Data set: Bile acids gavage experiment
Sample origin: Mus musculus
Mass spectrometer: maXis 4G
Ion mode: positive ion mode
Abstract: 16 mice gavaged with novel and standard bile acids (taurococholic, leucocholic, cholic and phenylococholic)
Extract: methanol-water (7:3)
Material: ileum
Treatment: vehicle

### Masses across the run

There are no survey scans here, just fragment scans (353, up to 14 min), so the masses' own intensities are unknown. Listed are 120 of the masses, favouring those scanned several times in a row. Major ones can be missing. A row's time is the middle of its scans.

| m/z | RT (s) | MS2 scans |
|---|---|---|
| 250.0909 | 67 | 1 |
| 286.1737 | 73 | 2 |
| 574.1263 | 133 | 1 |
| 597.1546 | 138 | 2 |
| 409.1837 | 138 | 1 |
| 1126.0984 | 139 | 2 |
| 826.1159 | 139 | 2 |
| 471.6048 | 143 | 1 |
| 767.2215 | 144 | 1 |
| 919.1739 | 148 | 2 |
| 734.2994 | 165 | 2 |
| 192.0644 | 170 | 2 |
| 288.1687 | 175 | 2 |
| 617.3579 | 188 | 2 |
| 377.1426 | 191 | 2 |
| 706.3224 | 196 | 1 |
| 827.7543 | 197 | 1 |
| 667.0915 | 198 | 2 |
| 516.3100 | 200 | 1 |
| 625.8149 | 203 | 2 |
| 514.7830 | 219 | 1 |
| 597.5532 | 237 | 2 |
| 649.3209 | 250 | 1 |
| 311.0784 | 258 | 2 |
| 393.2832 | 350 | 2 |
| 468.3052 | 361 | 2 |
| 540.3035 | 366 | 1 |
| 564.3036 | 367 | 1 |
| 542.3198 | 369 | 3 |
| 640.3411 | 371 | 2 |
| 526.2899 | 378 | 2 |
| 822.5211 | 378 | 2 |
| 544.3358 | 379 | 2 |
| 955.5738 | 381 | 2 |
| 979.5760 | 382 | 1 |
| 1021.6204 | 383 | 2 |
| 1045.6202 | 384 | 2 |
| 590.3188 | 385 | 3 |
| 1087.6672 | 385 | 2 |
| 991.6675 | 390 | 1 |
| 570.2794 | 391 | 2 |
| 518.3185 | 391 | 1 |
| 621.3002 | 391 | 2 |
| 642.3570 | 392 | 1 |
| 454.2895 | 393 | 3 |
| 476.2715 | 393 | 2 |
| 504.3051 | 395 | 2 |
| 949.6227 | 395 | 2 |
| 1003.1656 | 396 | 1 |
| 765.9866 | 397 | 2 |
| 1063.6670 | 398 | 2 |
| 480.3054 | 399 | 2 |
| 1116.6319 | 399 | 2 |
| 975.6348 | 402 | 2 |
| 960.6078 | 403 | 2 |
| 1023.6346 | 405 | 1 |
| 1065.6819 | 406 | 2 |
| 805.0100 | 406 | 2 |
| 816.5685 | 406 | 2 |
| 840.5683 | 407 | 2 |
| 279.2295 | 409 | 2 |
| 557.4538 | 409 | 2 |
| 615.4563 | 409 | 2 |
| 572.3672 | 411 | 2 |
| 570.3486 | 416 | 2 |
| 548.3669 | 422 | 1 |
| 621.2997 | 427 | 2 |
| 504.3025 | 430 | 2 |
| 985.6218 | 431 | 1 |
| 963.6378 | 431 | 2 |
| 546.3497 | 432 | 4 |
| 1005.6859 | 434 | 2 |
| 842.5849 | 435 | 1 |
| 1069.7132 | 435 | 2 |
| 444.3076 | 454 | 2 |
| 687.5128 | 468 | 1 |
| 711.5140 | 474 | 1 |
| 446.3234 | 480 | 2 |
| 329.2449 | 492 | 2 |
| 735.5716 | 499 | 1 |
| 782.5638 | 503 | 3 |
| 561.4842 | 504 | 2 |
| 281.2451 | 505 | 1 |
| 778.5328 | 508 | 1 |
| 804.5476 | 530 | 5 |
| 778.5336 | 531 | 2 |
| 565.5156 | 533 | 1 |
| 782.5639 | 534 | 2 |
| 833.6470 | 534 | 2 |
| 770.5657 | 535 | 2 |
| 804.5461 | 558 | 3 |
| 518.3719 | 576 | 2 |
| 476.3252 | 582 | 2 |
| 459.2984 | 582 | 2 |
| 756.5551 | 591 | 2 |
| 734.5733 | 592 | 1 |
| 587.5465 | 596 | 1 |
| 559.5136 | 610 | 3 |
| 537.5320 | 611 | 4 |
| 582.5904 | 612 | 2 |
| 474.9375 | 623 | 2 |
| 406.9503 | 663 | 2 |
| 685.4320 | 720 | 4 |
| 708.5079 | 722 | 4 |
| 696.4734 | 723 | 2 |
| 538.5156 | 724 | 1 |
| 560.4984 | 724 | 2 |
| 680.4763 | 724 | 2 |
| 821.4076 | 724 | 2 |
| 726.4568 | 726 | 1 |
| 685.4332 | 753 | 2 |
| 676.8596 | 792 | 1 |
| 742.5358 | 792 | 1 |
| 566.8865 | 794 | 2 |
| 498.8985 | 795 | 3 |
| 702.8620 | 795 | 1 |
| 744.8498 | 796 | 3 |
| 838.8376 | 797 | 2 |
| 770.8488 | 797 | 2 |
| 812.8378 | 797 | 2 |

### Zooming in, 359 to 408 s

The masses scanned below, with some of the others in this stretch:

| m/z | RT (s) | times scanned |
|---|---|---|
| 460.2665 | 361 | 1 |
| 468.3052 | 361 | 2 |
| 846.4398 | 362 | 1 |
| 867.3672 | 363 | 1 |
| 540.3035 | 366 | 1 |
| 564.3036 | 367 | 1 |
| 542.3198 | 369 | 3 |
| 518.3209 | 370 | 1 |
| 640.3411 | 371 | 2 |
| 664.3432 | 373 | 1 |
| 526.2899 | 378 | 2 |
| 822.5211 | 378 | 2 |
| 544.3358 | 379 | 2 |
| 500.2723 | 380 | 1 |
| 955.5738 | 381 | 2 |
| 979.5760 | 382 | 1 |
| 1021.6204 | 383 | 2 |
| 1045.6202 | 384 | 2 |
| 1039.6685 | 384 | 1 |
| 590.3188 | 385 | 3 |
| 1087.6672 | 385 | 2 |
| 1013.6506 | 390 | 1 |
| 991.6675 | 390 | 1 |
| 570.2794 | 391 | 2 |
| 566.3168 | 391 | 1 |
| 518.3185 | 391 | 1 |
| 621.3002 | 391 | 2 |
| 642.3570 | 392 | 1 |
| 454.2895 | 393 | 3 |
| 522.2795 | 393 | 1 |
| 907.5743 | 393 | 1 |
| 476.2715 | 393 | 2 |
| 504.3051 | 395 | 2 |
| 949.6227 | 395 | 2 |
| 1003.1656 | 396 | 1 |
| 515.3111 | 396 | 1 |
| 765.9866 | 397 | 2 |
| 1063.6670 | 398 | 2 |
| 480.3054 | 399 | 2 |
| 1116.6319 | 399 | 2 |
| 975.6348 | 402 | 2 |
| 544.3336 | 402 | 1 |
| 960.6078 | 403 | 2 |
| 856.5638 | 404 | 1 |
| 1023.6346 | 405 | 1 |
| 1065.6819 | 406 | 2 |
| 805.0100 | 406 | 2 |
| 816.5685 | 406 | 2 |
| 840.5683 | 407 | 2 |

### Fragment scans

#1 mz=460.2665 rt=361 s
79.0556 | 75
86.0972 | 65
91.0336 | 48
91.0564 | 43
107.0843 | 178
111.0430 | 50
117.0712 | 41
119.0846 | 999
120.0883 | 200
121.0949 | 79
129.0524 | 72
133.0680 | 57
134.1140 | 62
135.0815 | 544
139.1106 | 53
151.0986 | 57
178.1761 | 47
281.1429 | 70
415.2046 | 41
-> Tentative composition C26H38NO6+. This scan alone may not settle the call.

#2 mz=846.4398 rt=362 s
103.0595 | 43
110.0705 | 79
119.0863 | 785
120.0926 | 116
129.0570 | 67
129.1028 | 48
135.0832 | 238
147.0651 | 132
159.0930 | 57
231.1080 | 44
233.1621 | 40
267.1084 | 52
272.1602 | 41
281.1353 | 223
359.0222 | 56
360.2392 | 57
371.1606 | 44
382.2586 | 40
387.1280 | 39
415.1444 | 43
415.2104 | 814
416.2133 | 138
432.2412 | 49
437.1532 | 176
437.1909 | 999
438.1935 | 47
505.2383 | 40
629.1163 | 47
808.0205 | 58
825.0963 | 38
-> Tentative composition C48H64NO12+. This ion alone may not settle the call.
Peak assignments: 119.0863: C9H11+; 147.0651: C6H11O4+; 267.1084: C10H19O8+; 360.2392: C18H34NO6+; 415.2104: C24H31O6+; 437.1532: C32H21O2+; 437.1909: C33H25O+

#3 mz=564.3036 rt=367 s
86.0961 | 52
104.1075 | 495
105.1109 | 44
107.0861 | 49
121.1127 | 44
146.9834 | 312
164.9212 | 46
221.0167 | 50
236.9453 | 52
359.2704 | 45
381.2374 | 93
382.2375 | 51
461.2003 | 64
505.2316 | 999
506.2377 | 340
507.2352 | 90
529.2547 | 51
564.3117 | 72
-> Probably LPC 20:5, C28H48NO7P, as [M+Na]+.
Peak assignments: 86.0961: C5H12N+; 104.1075: C5H14NO+; 107.0861: C8H11+; 146.9834: C4H4O4P+; 505.2316: C25H39NaO7P+ (loss of C3H9N); 564.3117: C28H48NNaO7P+ precursor

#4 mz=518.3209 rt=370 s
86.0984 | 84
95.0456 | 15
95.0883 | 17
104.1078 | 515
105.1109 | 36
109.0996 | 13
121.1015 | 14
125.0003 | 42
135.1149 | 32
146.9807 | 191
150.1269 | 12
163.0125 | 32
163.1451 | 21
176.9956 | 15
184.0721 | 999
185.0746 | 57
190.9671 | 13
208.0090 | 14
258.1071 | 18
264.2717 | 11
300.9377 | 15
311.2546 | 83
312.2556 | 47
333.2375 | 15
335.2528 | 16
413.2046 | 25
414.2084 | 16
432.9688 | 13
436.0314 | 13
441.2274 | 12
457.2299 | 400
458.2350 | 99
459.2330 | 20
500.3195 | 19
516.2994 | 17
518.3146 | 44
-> Ion formula C26H49NO7P+; adduct and structure open. This scan alone may not settle the call.

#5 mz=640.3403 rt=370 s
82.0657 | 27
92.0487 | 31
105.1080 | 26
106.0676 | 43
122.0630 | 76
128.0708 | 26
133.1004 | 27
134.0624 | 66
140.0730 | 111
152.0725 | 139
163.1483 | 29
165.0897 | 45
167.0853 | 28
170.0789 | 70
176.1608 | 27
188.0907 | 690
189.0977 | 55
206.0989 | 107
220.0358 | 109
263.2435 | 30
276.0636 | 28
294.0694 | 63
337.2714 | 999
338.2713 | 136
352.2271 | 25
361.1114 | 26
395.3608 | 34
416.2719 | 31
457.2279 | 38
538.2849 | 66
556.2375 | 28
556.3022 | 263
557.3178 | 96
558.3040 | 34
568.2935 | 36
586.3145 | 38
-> Ion formula C29H55NO12P+; adduct and structure open. This scan alone may not settle the call.

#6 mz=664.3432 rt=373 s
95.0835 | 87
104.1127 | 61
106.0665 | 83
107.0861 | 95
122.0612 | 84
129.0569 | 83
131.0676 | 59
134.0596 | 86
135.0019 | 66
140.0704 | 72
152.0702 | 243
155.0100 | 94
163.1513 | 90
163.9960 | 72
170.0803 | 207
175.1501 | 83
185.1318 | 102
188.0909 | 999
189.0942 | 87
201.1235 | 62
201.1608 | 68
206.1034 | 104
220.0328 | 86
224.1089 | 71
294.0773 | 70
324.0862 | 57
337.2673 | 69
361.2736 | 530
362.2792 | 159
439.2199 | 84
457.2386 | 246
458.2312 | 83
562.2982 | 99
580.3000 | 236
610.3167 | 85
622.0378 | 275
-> Ion C31H55NO12P+, likely [M+H]+ of C31H54NO12P; structure open. This scan alone may not settle the call.
Ranked candidates for C31H54NO12P [M+H]+: CCCCCC=CCC=CCC=CCC=CCCCC(=O)OC(CO)COP(=O)(O)OCCNCC1(O)OCC(O)C(O)C1O (in silico) 9%; CCCCCC=CCC=CCC=CCC=CCCCC(=O)OCC(O)COP(=O)(O)OCCNCC1(O)OCC(O)C(O)C1O (in silico) 5%; none of these 86%
Peak assignments: 107.0861: C8H11+; 134.0596: C8H8NO+; 140.0704: C7H10NO2+; 152.0702: C8H10NO2+; 155.0100: C3H8O5P+; 185.1318: C14H17+; 188.0909: C8H14NO4+; 206.1034: C8H16NO5+; 294.0773: C17H12NO4+; 324.0862: C18H14NO5+; 361.2736: C23H37O3+; 458.2312: C22H37NO7P+; 562.2982: C23H49NO12P+; 580.3000: C27H49O11P+•; 610.3167: C31H49NO9P+ (loss of 3 H2O)

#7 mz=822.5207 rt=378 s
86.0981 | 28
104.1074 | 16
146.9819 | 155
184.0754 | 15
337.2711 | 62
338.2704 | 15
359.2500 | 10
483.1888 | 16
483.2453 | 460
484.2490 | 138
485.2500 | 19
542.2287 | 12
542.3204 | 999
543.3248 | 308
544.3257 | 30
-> Tentative composition C45H77NO10P+. This spectrum alone may not be enough to confirm it.

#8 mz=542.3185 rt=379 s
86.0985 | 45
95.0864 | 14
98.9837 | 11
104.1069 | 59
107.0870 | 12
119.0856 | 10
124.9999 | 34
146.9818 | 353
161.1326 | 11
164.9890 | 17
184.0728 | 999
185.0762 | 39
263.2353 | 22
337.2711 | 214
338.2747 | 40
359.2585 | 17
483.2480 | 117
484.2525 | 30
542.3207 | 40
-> Comes out with scan 3, and the two masses fit one molecule, C28H48NO7P, as [M+Na]+ there and [M+H]+ here. Without that clue: Tentative composition C26H50NNaO7P+.
Peak assignments: 104.1069: C5H14NO+; 146.9818: C2H5NaO4P+; 337.2711: C19H38NaO3+; 483.2480: C23H41NaO7P+ (loss of C3H9N); 542.3207: C26H50NNaO7P+ precursor

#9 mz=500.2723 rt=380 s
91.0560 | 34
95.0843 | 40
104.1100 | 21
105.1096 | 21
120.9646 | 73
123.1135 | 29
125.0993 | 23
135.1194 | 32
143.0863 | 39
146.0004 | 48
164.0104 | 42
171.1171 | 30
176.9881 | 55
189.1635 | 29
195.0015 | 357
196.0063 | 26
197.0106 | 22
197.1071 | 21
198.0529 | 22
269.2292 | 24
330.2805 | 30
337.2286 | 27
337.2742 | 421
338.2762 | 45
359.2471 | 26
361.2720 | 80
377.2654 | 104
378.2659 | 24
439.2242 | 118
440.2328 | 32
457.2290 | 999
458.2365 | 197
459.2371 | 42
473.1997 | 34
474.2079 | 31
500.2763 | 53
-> Ion formula C23H44NNaO7P+; adduct and structure open.

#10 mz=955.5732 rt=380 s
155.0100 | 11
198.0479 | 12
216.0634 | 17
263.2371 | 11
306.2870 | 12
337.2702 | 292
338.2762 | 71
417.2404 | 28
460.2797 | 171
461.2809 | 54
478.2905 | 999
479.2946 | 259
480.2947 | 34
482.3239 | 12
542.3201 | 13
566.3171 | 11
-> Tentative composition C46H89N2O14P2+.
Peak assignments: 337.2702: C16H37N2O5+

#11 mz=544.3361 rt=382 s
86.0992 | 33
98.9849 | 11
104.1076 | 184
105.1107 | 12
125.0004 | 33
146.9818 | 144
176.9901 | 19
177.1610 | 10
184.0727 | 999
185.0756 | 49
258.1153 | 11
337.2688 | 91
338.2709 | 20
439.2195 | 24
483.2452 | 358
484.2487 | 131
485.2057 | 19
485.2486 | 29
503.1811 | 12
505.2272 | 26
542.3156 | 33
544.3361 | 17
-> Probably LPC 20:4, C28H50NO7P, as [M+H]+.
Peak assignments: 104.1076: C5H14NO+; 184.0727: C5H15NO4P+; 544.3361: C28H51NO7P+ precursor

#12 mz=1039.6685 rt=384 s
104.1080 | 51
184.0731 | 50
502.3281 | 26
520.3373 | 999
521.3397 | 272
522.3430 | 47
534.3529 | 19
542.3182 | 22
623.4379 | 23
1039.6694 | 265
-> Tentative composition C52H101N2O14P2+. Some main peaks are unassigned, so the spectrum may be mixed.

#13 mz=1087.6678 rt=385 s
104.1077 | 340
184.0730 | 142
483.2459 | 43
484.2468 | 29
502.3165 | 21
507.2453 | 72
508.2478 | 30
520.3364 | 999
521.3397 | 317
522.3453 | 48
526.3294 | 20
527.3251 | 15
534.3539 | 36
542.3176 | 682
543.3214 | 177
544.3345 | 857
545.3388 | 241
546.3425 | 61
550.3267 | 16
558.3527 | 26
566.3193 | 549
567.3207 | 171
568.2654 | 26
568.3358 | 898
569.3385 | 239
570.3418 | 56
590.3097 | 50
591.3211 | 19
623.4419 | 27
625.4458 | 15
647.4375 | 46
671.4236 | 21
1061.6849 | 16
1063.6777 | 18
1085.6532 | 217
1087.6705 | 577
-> Tentative composition C56H101N2O14P2+. This scan alone may not settle the call. Some main peaks are unassigned, so the spectrum may be mixed.

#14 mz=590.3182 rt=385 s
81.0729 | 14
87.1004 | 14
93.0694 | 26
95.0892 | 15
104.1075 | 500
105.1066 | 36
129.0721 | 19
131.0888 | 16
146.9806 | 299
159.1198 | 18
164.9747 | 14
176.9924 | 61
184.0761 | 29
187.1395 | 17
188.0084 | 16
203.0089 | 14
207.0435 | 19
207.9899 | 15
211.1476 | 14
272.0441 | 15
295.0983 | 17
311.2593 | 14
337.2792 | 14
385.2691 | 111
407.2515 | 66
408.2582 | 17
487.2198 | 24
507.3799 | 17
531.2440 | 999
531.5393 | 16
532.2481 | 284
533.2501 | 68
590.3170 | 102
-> Tentative composition C30H50NNaO7P+. This scan alone may not settle the call.

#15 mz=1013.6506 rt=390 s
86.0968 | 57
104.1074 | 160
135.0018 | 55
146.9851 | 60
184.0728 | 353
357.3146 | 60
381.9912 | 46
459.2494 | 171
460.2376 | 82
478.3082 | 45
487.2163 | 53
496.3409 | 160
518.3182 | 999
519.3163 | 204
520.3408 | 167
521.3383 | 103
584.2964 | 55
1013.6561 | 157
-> Tentative composition C48H100N2NaO14P2+.
Peak assignments: 86.0968: C5H12N+; 104.1074: C5H14NO+; 584.2964: C22H52NO12P2+; 1013.6561: C48H100N2NaO14P2+ precursor

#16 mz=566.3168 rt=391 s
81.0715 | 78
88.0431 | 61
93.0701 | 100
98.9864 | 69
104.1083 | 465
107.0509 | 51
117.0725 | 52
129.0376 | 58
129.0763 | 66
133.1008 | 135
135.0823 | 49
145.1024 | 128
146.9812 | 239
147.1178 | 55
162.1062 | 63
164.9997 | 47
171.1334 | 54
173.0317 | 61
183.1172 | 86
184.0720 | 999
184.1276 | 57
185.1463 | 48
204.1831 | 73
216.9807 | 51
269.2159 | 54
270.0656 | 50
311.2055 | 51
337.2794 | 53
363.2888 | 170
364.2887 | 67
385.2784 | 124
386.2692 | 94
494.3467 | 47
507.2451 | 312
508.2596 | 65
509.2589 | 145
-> Ion formula C28H50NNaO7P+; adduct and structure open. This ion alone may not settle the call.

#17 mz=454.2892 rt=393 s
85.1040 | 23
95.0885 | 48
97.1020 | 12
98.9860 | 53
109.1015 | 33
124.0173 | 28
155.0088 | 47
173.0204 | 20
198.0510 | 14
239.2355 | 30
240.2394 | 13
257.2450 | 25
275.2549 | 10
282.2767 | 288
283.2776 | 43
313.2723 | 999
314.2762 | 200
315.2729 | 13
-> [M+H]+ of LPE 16:0, C21H44NO7P (rule-based lipid annotation).

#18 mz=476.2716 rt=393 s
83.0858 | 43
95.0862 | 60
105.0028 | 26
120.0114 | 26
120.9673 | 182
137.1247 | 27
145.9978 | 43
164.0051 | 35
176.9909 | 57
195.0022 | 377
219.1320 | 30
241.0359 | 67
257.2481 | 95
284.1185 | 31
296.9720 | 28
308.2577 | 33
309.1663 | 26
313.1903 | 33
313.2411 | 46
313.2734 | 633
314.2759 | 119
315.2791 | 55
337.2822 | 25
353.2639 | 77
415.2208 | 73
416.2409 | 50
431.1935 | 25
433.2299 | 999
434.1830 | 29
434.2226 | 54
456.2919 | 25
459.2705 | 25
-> Comes out with scan 17, and together they fit one molecule, C21H44NO7P, as [M+H]+ there and [M+Na]+ here. Tentatively the lipid LPE 16:0 (C21H44NO7P, [M+Na]+).

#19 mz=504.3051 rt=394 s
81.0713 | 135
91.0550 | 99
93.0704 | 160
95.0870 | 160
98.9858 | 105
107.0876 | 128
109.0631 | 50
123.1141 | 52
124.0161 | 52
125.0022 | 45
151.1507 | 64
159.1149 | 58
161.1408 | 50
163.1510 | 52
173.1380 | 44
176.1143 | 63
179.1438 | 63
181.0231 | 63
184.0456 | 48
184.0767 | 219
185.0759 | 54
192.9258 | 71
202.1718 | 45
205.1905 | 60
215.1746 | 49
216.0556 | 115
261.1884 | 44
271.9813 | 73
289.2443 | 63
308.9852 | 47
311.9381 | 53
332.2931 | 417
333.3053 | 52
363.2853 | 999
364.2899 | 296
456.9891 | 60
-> Ion formula C25H47NO7P+; adduct and structure open.

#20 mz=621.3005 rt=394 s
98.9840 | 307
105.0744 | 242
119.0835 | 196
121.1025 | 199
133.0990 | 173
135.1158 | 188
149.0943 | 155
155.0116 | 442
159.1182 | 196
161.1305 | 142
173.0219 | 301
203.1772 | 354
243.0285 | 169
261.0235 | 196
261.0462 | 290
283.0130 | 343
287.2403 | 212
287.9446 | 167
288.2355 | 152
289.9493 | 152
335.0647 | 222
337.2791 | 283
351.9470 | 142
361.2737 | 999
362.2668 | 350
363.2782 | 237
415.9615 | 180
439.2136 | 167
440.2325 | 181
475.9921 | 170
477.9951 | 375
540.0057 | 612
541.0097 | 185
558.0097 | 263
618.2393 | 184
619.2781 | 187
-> Ion formula C29H50O12P+; adduct and structure open. This scan alone may not settle the call.

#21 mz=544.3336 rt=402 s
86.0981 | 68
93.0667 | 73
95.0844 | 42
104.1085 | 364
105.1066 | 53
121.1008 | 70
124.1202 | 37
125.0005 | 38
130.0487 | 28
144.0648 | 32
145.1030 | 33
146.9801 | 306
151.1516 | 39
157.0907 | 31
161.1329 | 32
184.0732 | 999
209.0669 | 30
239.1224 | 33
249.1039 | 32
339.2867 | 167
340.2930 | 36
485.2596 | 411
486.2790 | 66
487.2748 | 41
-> Ion formula C26H52NNaO7P+; adduct and structure open. This scan alone may not settle the call.
Peak assignments: 121.1008: C9H13+; 339.2867: C19H40NaO3+

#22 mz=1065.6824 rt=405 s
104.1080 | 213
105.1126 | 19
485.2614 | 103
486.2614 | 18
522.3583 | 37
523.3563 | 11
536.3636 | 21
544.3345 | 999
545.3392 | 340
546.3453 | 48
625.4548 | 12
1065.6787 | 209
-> Ion formula C52H104N2NaO14P2+; adduct and structure open. Some main peaks are unassigned, so the spectrum may be mixed.

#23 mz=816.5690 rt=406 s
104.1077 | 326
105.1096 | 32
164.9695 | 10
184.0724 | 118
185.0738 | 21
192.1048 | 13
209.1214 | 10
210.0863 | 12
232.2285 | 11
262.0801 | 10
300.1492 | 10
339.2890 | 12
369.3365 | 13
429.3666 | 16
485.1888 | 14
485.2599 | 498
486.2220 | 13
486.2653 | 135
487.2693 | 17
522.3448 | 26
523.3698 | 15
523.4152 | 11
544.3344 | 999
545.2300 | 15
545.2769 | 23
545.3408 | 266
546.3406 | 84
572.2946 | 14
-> Tentative composition C44H83NO10P+. This spectrum alone may not be enough to confirm it.

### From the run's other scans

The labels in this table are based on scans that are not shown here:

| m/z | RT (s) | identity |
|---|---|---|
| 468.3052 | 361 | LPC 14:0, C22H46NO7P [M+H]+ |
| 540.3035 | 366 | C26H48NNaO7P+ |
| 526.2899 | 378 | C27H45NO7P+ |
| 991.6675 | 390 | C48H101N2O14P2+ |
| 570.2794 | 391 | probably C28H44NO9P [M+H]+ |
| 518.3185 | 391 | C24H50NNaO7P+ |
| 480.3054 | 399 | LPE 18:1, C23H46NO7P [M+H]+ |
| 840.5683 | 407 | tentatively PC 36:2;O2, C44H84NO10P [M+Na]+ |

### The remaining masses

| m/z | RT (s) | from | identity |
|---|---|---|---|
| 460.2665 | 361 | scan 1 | tentatively C26H38NO6+ |
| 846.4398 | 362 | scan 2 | tentatively C48H64NO12+ |
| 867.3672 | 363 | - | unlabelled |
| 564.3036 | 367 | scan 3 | likely LPC 20:5, C28H48NO7P [M+Na]+ |
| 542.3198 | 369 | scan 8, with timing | tentatively C26H50NNaO7P+, though it may just be [M+H]+ of the molecule that gives 564.3036 (likely LPC 20:5) |
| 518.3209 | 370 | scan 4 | probably C26H49NO7P+ |
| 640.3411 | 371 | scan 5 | probably C29H55NO12P+ |
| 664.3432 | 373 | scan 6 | probably C31H54NO12P [M+H]+ |
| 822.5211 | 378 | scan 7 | tentatively C45H77NO10P+ |
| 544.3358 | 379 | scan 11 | likely LPC 20:4, C28H50NO7P [M+H]+ |
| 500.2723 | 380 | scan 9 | probably C23H44NNaO7P+ |
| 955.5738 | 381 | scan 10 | tentatively C46H89N2O14P2+ |
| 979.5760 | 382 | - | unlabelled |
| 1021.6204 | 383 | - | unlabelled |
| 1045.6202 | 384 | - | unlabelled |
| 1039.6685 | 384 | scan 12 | tentatively C52H101N2O14P2+ (the spectrum may be mixed) |
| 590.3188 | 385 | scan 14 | tentatively C30H50NNaO7P+ |
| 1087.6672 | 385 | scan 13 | tentatively C56H101N2O14P2+ (the spectrum may be mixed) |
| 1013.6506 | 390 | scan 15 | tentatively C48H100N2NaO14P2+ |
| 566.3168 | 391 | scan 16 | probably C28H50NNaO7P+ |
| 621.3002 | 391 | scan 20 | probably C29H50O12P+ |
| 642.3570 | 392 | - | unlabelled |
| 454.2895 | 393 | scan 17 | LPE 16:0, C21H44NO7P [M+H]+ |
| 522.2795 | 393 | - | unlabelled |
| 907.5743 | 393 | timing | probably [2M+H]+ of the molecule that gives 454.2895 (LPE 16:0) |
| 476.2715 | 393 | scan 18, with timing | probably [M+Na]+ of the molecule that gives 454.2895 (LPE 16:0) |
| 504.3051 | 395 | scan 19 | probably C25H47NO7P+ |
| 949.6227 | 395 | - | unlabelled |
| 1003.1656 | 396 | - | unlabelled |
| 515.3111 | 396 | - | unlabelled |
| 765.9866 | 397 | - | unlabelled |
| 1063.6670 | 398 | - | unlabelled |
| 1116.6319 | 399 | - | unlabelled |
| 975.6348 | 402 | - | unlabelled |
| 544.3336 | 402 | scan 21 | probably C26H52NNaO7P+ |
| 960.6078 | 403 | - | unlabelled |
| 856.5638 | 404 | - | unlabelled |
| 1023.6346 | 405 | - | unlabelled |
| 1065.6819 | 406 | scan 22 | probably C52H104N2NaO14P2+ (the spectrum may be mixed) |
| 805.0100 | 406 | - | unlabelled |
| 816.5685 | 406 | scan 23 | tentatively C44H83NO10P+ |

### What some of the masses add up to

- At 393 s, 3 masses probably come from one molecule, LPE 16:0 (C21H44NO7P): 454.2895 [M+H]+, 476.2715 [M+Na]+ and 907.5743 [2M+H]+.